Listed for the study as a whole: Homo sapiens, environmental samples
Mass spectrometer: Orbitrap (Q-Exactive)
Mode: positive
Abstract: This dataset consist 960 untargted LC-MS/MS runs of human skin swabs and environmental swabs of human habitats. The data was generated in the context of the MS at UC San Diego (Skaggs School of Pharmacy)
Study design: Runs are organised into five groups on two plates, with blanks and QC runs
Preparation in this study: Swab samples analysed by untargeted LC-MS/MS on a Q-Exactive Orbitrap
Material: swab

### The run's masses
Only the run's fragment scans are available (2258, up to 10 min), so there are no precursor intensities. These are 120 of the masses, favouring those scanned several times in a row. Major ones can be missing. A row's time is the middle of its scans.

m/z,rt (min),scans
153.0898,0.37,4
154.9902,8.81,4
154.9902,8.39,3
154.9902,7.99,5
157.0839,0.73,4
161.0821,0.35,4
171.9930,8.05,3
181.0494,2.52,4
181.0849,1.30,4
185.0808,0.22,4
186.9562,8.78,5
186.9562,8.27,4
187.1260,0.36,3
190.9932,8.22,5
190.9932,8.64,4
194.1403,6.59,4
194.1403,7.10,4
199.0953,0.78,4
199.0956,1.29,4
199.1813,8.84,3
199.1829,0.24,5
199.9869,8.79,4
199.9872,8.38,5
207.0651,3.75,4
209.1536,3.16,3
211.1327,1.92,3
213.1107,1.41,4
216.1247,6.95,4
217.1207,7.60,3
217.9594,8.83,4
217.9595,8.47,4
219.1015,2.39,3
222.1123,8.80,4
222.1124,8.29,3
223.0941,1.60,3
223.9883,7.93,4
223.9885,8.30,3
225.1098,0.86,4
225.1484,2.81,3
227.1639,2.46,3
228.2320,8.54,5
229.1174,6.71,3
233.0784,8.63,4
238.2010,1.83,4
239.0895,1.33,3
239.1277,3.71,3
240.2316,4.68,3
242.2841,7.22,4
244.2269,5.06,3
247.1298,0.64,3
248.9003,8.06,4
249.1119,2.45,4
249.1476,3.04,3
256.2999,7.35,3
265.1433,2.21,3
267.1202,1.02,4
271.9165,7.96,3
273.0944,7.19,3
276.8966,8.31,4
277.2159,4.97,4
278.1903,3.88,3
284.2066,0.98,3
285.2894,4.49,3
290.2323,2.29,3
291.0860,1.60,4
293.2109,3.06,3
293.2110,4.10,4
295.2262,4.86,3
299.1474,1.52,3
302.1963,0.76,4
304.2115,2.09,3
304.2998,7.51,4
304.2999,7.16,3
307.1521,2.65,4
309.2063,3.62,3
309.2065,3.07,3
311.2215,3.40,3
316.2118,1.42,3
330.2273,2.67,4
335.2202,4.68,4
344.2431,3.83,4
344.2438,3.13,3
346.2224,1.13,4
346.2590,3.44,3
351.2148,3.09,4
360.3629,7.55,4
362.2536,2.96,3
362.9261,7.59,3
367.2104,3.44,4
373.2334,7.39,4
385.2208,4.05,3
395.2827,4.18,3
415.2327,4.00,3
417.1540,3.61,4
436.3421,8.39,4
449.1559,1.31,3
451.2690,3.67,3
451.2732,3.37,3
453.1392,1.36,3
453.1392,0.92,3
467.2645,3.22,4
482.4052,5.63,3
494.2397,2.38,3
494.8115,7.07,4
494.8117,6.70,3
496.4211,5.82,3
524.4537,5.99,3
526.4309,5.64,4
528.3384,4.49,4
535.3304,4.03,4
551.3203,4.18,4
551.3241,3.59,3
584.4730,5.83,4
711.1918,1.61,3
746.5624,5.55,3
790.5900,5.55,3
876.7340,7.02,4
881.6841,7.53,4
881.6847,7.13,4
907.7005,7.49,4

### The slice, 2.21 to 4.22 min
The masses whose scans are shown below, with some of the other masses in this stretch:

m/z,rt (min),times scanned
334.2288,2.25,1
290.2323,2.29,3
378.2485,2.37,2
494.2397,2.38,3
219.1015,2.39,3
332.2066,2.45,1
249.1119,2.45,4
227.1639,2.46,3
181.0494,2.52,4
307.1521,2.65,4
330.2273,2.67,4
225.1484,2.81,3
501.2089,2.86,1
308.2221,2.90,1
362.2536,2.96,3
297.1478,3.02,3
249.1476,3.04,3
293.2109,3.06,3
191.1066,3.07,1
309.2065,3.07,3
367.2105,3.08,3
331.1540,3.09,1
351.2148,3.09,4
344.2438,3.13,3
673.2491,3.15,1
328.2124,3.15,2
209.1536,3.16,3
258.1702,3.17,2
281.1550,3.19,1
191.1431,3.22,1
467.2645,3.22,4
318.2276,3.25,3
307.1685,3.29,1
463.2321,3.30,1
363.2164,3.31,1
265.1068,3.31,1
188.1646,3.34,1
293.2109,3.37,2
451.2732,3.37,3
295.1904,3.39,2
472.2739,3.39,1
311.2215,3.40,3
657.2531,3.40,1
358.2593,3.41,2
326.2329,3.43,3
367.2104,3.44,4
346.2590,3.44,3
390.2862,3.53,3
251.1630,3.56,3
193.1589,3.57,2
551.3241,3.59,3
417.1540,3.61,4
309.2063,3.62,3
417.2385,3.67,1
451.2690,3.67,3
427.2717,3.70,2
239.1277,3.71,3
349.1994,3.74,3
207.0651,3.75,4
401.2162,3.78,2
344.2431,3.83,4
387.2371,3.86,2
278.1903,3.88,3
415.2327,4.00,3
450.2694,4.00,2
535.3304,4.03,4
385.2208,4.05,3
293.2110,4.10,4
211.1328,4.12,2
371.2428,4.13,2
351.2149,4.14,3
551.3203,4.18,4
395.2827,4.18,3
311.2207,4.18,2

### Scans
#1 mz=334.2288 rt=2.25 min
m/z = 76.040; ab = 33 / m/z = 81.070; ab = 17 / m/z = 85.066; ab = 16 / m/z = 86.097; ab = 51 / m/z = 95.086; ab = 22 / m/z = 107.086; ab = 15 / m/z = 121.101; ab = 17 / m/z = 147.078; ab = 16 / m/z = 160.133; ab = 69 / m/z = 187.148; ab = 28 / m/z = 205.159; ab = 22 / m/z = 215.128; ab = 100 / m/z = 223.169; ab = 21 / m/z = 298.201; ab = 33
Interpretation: Low-mass fragments fit 121.101 C9H13+, 107.086 C8H11+, 95.086 C7H11+, 86.097 C5H12N+, 81.070 C6H9+, 76.040 C2H6NO2+.

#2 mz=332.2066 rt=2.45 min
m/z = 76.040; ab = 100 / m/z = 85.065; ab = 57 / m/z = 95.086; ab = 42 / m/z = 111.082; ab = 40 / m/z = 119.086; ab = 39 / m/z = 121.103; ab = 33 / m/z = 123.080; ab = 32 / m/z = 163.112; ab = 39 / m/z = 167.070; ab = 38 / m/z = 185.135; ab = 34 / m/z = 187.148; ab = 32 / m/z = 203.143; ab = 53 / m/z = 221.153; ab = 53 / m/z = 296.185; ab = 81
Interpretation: C16H30NO6+; most likely C16H29NO6 as [M+H]+. No structure assigned. (p = 0.93).
Peak assignments:
  m/z 76.040 C2H6NO2+
  m/z 85.065 C5H9O+
  m/z 95.086 C7H11+
  m/z 119.086 C9H11+
  m/z 163.112 C11H15O+
  m/z 167.070 C9H11O3+
  m/z 187.148 C14H19+
  m/z 203.143 C14H19O+
  m/z 221.153 C14H21O2+
  m/z 296.185 C16H26NO4+ (loss of 2 H2O)

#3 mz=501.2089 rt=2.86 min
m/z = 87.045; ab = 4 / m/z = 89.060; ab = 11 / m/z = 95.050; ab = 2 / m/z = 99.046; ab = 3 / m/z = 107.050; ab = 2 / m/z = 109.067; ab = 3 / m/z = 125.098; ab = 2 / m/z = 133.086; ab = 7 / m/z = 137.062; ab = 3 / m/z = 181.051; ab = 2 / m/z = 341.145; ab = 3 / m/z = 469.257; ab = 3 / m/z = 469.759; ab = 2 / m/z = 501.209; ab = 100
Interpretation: Best ion formula, uncertain: C25H34NaO9+. This ion alone may not settle the call.

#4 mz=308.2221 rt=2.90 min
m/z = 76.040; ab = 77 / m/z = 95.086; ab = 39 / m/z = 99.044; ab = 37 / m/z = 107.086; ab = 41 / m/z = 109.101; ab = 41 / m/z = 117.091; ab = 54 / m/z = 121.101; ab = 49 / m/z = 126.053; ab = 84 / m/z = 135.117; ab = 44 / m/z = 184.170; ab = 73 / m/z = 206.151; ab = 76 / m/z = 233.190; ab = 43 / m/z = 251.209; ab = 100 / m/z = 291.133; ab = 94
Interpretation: C18H30NO3+; most likely C18H29NO3 as [M+H]+. No structure assigned. (p = 0.76).
Peak assignments:
  m/z 76.040 C2H6NO2+
  m/z 95.086 C7H11+
  m/z 99.044 C5H7O2+
  m/z 107.086 C8H11+
  m/z 109.101 C8H13+
  m/z 117.091 C6H13O2+
  m/z 121.101 C9H13+
  m/z 135.117 C10H15+
  m/z 184.170 C11H22NO+
  m/z 233.190 C16H25O+ (loss of C2H5NO2)

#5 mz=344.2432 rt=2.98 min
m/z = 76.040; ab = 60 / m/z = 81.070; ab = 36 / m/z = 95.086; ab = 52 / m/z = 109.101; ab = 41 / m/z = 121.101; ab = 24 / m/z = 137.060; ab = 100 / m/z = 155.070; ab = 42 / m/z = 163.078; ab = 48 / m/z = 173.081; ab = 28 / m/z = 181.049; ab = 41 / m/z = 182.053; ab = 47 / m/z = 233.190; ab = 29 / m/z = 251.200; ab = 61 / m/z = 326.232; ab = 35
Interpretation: Best ion formula, uncertain: C18H34NO5+. (p = 0.52).
Peak assignments:
  m/z 76.040 C2H6NO2+
  m/z 81.070 C6H9+
  m/z 95.086 C7H11+
  m/z 109.101 C8H13+
  m/z 121.101 C9H13+
  m/z 137.060 C8H9O2+
  m/z 155.070 C8H11O3+
  m/z 173.081 C8H13O4+
  m/z 181.049 C9H9O4+
  m/z 233.190 C16H25O+
  m/z 251.200 C16H27O2+ (loss of C2H7NO3)
  m/z 326.232 C18H32NO4+ (loss of H2O)

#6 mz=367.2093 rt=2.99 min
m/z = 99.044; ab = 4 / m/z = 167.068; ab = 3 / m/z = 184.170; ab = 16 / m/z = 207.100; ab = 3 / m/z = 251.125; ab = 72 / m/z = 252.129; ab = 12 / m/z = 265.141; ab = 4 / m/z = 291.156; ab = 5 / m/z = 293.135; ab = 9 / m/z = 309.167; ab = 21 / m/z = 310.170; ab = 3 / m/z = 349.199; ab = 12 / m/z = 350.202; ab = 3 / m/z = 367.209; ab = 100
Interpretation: Ion formula C18H32NaO6+; adduct and structure open. This ion alone may not settle the call. (p = 0.96).
Peak assignments:
  m/z 99.044 C5H7O2+
  m/z 167.068 C7H12NaO3+
  m/z 207.100 C10H16NaO3+
  m/z 251.125 C12H20NaO4+
  m/z 265.141 C13H22NaO4+
  m/z 291.156 C15H24NaO4+ (loss of C3H8O2)
  m/z 293.135 C14H22NaO5+ (loss of C4H10O)
  m/z 309.167 C15H26NaO5+ (loss of C3H6O)
  m/z 349.199 C18H30NaO5+ (loss of H2O)
  m/z 367.209 precursor

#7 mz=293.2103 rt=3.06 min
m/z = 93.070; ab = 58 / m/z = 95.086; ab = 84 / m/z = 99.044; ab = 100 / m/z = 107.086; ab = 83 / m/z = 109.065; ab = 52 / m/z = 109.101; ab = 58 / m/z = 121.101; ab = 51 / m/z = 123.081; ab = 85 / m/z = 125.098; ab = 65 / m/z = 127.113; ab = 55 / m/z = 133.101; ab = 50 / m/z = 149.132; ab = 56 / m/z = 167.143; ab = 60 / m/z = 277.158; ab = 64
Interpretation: Ion formula C18H29O3+; adduct and structure open. (p = 1.00).
Peak assignments:
  m/z 93.070 C7H9+
  m/z 95.086 C7H11+
  m/z 99.044 C5H7O2+
  m/z 107.086 C8H11+
  m/z 109.065 C7H9O+
  m/z 109.101 C8H13+
  m/z 121.101 C9H13+
  m/z 133.101 C10H13+
  m/z 149.132 C11H17+
  m/z 167.143 C11H19O+

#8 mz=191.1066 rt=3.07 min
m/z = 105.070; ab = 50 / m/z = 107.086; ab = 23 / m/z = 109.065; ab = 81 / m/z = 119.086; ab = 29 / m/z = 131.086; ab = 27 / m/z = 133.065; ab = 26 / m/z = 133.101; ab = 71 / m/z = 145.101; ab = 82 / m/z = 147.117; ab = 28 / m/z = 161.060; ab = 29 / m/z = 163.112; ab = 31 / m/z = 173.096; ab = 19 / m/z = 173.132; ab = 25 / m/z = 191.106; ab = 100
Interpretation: Ion formula C12H15O2+; adduct and structure open. (p = 1.00).
Peak assignments:
  m/z 105.070 C8H9+ (loss of C4H6O2)
  m/z 107.086 C8H11+ (loss of C4H4O2)
  m/z 109.065 C7H9O+ (loss of C5H6O)
  m/z 119.086 C9H11+ (loss of C3H4O2)
  m/z 131.086 C10H11+ (loss of C2H4O2)
  m/z 133.065 C9H9O+ (loss of C3H6O)
  m/z 133.101 C10H13+ (loss of C2H2O2)
  m/z 145.101 C11H13+ (loss of CH2O2)
  m/z 147.117 C11H15+ (loss of CO2)
  m/z 161.060 C10H9O2+ (loss of C2H6)
  m/z 163.112 C11H15O+ (loss of CO)
  m/z 173.096 C12H13O+ (loss of H2O)
  m/z 191.106 precursor

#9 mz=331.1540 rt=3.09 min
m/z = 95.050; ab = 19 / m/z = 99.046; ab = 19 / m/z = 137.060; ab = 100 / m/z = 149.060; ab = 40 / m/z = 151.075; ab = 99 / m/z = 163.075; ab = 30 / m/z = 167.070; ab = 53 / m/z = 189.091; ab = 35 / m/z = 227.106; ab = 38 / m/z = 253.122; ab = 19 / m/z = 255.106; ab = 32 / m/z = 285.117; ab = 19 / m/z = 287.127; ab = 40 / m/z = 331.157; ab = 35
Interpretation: Ion formula C19H23O5+; adduct and structure open. (p = 0.93).
Peak assignments:
  m/z 95.050 C6H7O+
  m/z 137.060 C8H9O2+
  m/z 149.060 C9H9O2+
  m/z 151.075 C9H11O2+
  m/z 163.075 C10H11O2+
  m/z 167.070 C9H11O3+
  m/z 189.091 C12H13O2+
  m/z 227.106 C15H15O2+
  m/z 253.122 C17H17O2+ (loss of C2H6O3)
  m/z 287.127 C17H19O4+ (loss of C2H4O)
  m/z 331.157 precursor

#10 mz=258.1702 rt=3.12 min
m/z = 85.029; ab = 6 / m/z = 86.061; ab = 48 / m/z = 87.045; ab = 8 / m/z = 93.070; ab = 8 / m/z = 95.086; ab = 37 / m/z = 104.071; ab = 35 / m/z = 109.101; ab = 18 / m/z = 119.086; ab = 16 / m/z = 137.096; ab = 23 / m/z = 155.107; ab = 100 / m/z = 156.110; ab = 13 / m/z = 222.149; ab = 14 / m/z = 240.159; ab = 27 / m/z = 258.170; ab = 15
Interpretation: C13H24NO4+; most likely C13H23NO4 as [M+H]+. No structure assigned. (p = 0.89).
Peak assignments:
  m/z 85.029 C4H5O2+
  m/z 86.061 C4H8NO+
  m/z 87.045 C4H7O2+
  m/z 93.070 C7H9+
  m/z 95.086 C7H11+
  m/z 104.071 C4H10NO2+
  m/z 109.101 C8H13+
  m/z 119.086 C9H11+
  m/z 137.096 C9H13O+
  m/z 155.107 C9H15O2+
  m/z 222.149 C13H20NO2+ (loss of 2 H2O)
  m/z 240.159 C13H22NO3+ (loss of H2O)
  m/z 258.170 precursor

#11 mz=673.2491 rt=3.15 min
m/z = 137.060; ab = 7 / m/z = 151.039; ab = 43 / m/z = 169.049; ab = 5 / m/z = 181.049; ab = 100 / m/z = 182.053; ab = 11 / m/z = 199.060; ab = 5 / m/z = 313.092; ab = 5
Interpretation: Ion formula C34H41O14+; adduct and structure open. (p = 0.97).
Peak assignments:
  m/z 137.060 C8H9O2+
  m/z 151.039 C8H7O3+
  m/z 169.049 C8H9O4+
  m/z 181.049 C9H9O4+
  m/z 199.060 C9H11O5+
  m/z 313.092 C14H17O8+

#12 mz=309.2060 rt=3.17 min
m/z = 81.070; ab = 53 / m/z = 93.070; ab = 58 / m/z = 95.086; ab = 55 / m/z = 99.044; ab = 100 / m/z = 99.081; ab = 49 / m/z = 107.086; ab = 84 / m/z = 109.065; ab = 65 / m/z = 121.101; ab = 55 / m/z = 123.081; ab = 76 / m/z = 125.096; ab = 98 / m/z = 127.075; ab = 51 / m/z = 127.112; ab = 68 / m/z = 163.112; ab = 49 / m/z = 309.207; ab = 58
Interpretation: Ion formula C18H29O4+; adduct and structure open. (p = 1.00).
Peak assignments:
  m/z 81.070 C6H9+
  m/z 93.070 C7H9+
  m/z 95.086 C7H11+
  m/z 99.044 C5H7O2+
  m/z 99.081 C6H11O+
  m/z 107.086 C8H11+
  m/z 109.065 C7H9O+
  m/z 121.101 C9H13+
  m/z 127.075 C7H11O2+
  m/z 127.112 C8H15O+
  m/z 163.112 C11H15O+
  m/z 309.207 precursor

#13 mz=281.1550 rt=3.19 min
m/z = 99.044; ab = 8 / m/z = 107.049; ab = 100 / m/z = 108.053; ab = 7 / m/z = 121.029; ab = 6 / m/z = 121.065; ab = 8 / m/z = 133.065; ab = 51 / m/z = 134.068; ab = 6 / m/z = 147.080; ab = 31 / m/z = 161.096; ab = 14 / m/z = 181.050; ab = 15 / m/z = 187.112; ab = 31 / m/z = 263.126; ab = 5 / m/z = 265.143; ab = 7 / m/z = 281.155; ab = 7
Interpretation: Ion formula C19H21O2+; adduct and structure open. (p = 0.98).
Peak assignments:
  m/z 99.044 C5H7O2+
  m/z 107.049 C7H7O+
  m/z 121.029 C7H5O2+
  m/z 121.065 C8H9O+
  m/z 133.065 C9H9O+
  m/z 147.080 C10H11O+
  m/z 161.096 C11H13O+
  m/z 187.112 C13H15O+ (loss of C6H6O)
  m/z 281.155 precursor

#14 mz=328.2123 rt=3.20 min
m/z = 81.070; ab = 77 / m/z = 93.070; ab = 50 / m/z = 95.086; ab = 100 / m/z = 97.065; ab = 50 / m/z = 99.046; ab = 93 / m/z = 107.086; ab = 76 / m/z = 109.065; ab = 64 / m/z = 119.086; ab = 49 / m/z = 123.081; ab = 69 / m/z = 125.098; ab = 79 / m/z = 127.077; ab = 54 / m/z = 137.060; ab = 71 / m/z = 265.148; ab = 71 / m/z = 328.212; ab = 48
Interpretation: Ion formula C17H30NO5+; adduct and structure open. This ion alone may not settle the call. (p = 0.92).
Peak assignments:
  m/z 81.070 C6H9+
  m/z 93.070 C7H9+
  m/z 95.086 C7H11+
  m/z 97.065 C6H9O+
  m/z 107.086 C8H11+
  m/z 109.065 C7H9O+
  m/z 119.086 C9H11+
  m/z 137.060 C8H9O2+
  m/z 328.212 precursor

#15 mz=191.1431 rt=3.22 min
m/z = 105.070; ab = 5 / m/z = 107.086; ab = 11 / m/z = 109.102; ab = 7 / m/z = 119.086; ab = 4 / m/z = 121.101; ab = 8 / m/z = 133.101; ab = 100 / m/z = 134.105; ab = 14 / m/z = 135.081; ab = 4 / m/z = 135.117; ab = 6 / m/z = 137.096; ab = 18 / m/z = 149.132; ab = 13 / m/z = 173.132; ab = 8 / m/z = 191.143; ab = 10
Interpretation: Ion formula C13H19O+; adduct and structure open. (p = 1.00).
Peak assignments:
  m/z 105.070 C8H9+ (loss of C5H10O)
  m/z 107.086 C8H11+ (loss of C5H8O)
  m/z 109.102 C8H13+ (loss of C5H6O)
  m/z 119.086 C9H11+ (loss of C4H8O)
  m/z 121.101 C9H13+ (loss of C4H6O)
  m/z 133.101 C10H13+ (loss of C3H6O)
  m/z 135.081 C9H11O+ (loss of C4H8)
  m/z 135.117 C10H15+ (loss of C3H4O)
  m/z 137.096 C9H13O+ (loss of C4H6)
  m/z 149.132 C11H17+ (loss of C2H2O)
  m/z 173.132 C13H17+ (loss of H2O)
  m/z 191.143 precursor

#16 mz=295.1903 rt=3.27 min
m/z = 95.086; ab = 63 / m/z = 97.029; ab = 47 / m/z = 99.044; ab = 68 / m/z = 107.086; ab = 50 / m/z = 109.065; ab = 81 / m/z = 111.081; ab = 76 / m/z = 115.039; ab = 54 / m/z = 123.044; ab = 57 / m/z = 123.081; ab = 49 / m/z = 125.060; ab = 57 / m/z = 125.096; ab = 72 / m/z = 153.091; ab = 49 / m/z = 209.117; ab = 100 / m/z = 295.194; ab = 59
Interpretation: C17H27O4+; most likely C17H26O4 as [M+H]+. No structure assigned. (p = 0.91).
Peak assignments:
  m/z 95.086 C7H11+
  m/z 97.029 C5H5O2+
  m/z 99.044 C5H7O2+
  m/z 107.086 C8H11+
  m/z 109.065 C7H9O+
  m/z 111.081 C7H11O+
  m/z 115.039 C5H7O3+
  m/z 123.044 C7H7O2+
  m/z 125.060 C7H9O2+
  m/z 153.091 C9H13O2+
  m/z 209.117 C12H17O3+ (loss of C5H10O)
  m/z 295.194 precursor

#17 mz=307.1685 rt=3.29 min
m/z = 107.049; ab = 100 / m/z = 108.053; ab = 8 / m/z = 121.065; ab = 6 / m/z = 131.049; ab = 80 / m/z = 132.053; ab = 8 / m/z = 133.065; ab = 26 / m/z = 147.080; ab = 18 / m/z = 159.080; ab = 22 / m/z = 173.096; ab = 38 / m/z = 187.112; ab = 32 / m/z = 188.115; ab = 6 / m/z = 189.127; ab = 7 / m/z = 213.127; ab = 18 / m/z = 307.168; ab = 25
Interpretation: Ion formula C21H23O2+; adduct and structure open. (p = 0.98).
Peak assignments:
  m/z 107.049 C7H7O+
  m/z 121.065 C8H9O+
  m/z 131.049 C9H7O+
  m/z 133.065 C9H9O+
  m/z 147.080 C10H11O+
  m/z 159.080 C11H11O+
  m/z 173.096 C12H13O+
  m/z 187.112 C13H15O+
  m/z 189.127 C13H17O+
  m/z 213.127 C15H17O+ (loss of C6H6O)
  m/z 307.168 precursor

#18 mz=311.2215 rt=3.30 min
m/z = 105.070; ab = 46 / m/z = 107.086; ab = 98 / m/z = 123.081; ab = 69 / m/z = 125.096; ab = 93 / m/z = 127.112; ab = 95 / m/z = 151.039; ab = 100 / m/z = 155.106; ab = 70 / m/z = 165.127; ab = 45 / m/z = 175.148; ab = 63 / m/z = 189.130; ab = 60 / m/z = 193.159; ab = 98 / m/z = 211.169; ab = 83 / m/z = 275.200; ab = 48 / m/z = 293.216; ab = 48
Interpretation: Ion formula C18H31O4+; adduct and structure open. (p = 1.00).
Peak assignments:
  m/z 105.070 C8H9+
  m/z 107.086 C8H11+
  m/z 127.112 C8H15O+
  m/z 151.039 C8H7O3+
  m/z 155.106 C9H15O2+
  m/z 165.127 C11H17O+
  m/z 175.148 C13H19+
  m/z 193.159 C13H21O+
  m/z 211.169 C13H23O2+
  m/z 275.200 C18H27O2+ (loss of 2 H2O)

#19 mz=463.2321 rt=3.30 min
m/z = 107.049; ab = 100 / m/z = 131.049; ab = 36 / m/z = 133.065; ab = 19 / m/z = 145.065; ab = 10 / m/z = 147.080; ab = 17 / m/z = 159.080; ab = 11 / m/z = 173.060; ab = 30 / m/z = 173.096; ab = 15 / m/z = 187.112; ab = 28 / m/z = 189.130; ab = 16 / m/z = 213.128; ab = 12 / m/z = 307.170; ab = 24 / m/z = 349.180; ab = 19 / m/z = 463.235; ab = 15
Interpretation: Tentative: 2-[1,7-bis(4-hydroxyphenyl)heptan-3-yloxy]-6-(hydroxymethyl)oxane-3,4,5-triol (C25H34O8, [M+H]+), OCC1OC(OC(CCCCc2ccc(O)cc2)CCc2ccc(O)cc2)C(O)C(O)C1O, or a close isomer. Belongs to Diarylheptanoids.
Peak assignments:
  m/z 107.049 C7H7O+
  m/z 131.049 C9H7O+
  m/z 133.065 C9H9O+
  m/z 145.065 C10H9O+
  m/z 147.080 C10H11O+
  m/z 159.080 C11H11O+
  m/z 173.060 C11H9O2+
  m/z 173.096 C12H13O+
  m/z 187.112 C13H15O+
  m/z 213.128 C15H17O+
  m/z 349.180 C23H25O3+
  m/z 463.235 precursor

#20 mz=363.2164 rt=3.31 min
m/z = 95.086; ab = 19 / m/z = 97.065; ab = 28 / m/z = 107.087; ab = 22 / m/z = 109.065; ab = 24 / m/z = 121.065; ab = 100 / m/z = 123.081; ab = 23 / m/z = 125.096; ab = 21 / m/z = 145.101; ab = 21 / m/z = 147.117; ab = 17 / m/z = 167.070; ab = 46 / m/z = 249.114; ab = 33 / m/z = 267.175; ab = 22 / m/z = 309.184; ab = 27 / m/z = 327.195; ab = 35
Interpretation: Level 3: C21H30O5 | [M+H]+ | Hydrocortisone or isomer | OCC(=O)C1(O)CCC2C3CCC4=CC(=O)CCC4(C)C3C(O)CC21C. (Steroids and steroid derivatives).
Peak assignments:
  m/z 95.086 C7H11+
  m/z 97.065 C6H9O+
  m/z 109.065 C7H9O+
  m/z 121.065 C8H9O+
  m/z 145.101 C11H13+
  m/z 147.117 C11H15+
  m/z 267.175 C19H23O+
  m/z 309.184 C21H25O2+ (loss of 3 H2O)

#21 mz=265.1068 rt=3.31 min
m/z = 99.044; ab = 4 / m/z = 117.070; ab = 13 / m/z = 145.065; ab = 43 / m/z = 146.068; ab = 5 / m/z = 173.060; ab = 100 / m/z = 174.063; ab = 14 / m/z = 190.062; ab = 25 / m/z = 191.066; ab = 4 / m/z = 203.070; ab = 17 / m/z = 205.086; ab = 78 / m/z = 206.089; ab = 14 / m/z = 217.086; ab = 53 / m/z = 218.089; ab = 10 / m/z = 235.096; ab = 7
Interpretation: Ion formula C14H17O5+; adduct and structure open. (p = 1.00).
Peak assignments:
  m/z 99.044 C5H7O2+
  m/z 117.070 C9H9+
  m/z 145.065 C10H9O+
  m/z 173.060 C11H9O2+ (loss of C3H8O3)
  m/z 190.062 C11H10O3+•
  m/z 203.070 C12H11O3+ (loss of C2H6O2)
  m/z 205.086 C12H13O3+ (loss of C2H4O2)
  m/z 217.086 C13H13O3+ (loss of CH4O2)
  m/z 235.096 C13H15O4+ (loss of CH2O)

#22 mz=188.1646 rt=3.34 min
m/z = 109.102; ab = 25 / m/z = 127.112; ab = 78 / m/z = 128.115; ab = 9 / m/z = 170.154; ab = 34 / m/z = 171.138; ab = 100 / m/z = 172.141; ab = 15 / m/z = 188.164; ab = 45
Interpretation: C10H22NO2+; most likely C10H21NO2 as [M+H]+. No structure assigned. (p = 0.76). Likely class: Organonitrogen compounds.
Candidates for C10H21NO2 [M+H]+, with the chance of each:
  0.35 NAE 8:0, CCCCCCCC(=O)NCCO
  0.04 2-aminoethyl octanoate, CCCCCCCC(=O)OCCN (in silico)
  0.61 something else
Peak assignments:
  m/z 109.102 C8H13+
  m/z 127.112 C8H15O+ (loss of C2H7NO)
  m/z 170.154 C10H20NO+ (loss of H2O)
  m/z 171.138 C10H19O2+ (loss of NH3)
  m/z 188.164 precursor

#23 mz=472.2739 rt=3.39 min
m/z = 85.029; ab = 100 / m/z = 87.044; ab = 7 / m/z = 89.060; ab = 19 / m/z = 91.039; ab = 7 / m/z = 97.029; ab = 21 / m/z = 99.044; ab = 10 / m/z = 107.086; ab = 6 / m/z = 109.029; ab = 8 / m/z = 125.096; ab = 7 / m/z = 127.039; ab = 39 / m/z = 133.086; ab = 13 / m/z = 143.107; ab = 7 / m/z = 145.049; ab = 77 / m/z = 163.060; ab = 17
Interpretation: C20H42NO11+; most likely C20H38O11 as [M+NH4]+. No structure assigned. (p = 0.96). Likely class: Fatty Acyls.
Candidates for C20H38O11 [M+NH4]+, with the chance of each:
  0.18 CCCCCCCCOC1OC(CO)C(OC2OC(CO)C(O)C(O)C2O)C(O)C1O
  0.82 something else
Peak assignments:
  m/z 85.029 C4H5O2+
  m/z 87.044 C4H7O2+
  m/z 89.060 C4H9O2+
  m/z 91.039 C3H7O3+
  m/z 97.029 C5H5O2+
  m/z 99.044 C5H7O2+
  m/z 107.086 C8H11+
  m/z 109.029 C6H5O2+
  m/z 127.039 C6H7O3+
  m/z 133.086 C6H13O3+
  m/z 143.107 C8H15O2+
  m/z 145.049 C6H9O4+
  m/z 163.060 C6H11O5+

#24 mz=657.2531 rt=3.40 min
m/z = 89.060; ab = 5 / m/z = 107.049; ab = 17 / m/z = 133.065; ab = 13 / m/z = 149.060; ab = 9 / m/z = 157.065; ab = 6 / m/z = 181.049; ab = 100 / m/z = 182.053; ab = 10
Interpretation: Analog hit: a known compound | O=C(CCc1ccc(O)cc1)CC(CCc1ccc(O)cc1)OC1OC(COC(=O)C=Cc2ccc(O)cc2)C(O)C(O)C1O | [M+H]+ | delta +34.0055 | +H2O2. (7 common, 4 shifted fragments) Formula C34H40O13, [M+H]+. Probably two hydroxyls across a double bond; the site is not known. The formula is firmer than the structure.
Peak assignments:
  m/z 107.049 C7H7O+
  m/z 133.065 C9H9O+
  m/z 149.060 C9H9O2+
  m/z 157.065 C11H9O+
  m/z 181.049 C9H9O4+

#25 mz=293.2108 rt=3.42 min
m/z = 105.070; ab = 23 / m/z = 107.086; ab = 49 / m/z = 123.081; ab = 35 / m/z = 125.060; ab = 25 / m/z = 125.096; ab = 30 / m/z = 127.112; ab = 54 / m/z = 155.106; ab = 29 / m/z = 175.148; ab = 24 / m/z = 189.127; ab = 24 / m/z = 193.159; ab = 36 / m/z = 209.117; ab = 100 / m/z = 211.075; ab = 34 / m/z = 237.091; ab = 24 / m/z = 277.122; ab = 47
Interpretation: Ion formula C18H29O3+; adduct and structure open. (p = 0.99).
Peak assignments:
  m/z 105.070 C8H9+
  m/z 107.086 C8H11+
  m/z 125.060 C7H9O2+
  m/z 127.112 C8H15O+
  m/z 155.106 C9H15O2+
  m/z 175.148 C13H19+
  m/z 189.127 C13H17O+
  m/z 193.159 C13H21O+
  m/z 209.117 C12H17O3+ (loss of C6H12)

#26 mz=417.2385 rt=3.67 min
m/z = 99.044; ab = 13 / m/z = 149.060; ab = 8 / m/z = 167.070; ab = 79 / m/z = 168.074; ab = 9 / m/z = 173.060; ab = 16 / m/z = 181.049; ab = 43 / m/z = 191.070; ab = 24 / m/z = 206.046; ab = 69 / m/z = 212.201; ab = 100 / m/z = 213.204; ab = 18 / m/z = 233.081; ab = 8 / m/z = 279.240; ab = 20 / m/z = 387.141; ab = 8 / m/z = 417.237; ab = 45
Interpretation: Ranked ion formulas (unconfirmed): C23H33N2O5+ 0.58. If right, neutral C23H32N2O5, [M+H]+. Assuming C23H33N2O5+: assigned ions: 233.081 C13H13O4+, 212.201 C13H26NO+, 206.046 C10H8NO4+, 191.070 C11H11O3+, 181.049 C9H9O4+, 173.060 C11H9O2+, 167.070 C9H11O3+, 149.060 C9H9O2+, 99.044 C5H7O2+.

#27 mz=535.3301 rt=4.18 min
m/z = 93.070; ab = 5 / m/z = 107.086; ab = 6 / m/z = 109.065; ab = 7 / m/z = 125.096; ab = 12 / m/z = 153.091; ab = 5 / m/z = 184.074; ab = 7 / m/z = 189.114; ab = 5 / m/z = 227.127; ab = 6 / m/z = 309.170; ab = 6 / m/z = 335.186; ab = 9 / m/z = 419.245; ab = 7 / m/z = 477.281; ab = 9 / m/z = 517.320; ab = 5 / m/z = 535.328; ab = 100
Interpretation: Mass differences fit H2O to 517.320. Low-mass fragments fit 109.065 C7H9O+, 107.086 C8H11+, 93.070 C7H9+.

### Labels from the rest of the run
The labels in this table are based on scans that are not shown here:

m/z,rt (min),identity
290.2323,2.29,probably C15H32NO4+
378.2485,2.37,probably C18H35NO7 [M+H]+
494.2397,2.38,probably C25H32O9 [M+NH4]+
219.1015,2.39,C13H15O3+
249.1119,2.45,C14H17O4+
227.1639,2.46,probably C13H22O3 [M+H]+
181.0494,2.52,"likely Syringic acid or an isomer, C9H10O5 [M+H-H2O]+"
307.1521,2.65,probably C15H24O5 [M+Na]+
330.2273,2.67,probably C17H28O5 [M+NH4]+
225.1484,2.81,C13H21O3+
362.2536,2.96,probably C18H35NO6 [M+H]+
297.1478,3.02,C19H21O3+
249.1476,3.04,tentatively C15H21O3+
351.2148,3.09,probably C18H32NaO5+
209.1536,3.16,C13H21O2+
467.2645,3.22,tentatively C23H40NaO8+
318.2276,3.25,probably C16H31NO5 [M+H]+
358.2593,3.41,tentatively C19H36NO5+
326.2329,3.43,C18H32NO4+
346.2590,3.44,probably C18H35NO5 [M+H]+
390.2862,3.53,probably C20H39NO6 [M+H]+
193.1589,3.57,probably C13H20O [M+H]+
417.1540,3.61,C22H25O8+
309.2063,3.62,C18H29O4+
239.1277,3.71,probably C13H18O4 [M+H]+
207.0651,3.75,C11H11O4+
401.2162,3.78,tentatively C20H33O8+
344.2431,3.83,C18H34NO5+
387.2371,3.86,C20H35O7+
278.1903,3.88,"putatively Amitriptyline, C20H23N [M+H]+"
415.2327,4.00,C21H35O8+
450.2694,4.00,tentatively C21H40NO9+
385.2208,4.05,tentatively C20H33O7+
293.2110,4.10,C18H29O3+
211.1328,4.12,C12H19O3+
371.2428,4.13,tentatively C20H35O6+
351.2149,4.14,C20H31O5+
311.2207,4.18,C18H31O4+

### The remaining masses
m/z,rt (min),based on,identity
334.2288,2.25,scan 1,not assigned
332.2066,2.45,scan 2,probably C16H29NO6 [M+H]+
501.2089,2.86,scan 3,tentatively C25H34NaO9+
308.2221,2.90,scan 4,probably C18H29NO3 [M+H]+
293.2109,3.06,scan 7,C18H29O3+
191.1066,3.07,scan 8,C12H15O2+
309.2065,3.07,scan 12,C18H29O4+
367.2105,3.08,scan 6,probably C18H32NaO6+
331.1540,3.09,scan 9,C19H23O5+
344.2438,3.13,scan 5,tentatively C18H34NO5+
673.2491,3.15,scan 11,C34H41O14+
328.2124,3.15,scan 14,probably C17H30NO5+
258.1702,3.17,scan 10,probably C13H23NO4 [M+H]+
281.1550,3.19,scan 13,C19H21O2+
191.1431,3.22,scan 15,C13H19O+
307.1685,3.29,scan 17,C21H23O2+
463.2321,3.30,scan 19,"tentatively 2-[1,7-bis(4-hydroxyphenyl)heptan-3-yloxy]-6-(hydroxymethyl)oxane-3,4,5-triol or an isomer, C25H34O8 [M+H]+"
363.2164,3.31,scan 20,"tentatively Hydrocortisone or an isomer, C21H30O5 [M+H]+"
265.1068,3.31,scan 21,C14H17O5+
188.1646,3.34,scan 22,probably C10H21NO2 [M+H]+
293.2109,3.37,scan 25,C18H29O3+
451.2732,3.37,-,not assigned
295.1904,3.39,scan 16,probably C17H26O4 [M+H]+
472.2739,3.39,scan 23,probably C20H38O11 [M+NH4]+
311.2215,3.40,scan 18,C18H31O4+
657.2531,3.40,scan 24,probably C34H40O13 [M+H]+
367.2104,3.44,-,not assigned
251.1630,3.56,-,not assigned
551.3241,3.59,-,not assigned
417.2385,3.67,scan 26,not assigned
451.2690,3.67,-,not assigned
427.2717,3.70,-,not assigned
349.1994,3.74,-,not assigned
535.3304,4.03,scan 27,not assigned
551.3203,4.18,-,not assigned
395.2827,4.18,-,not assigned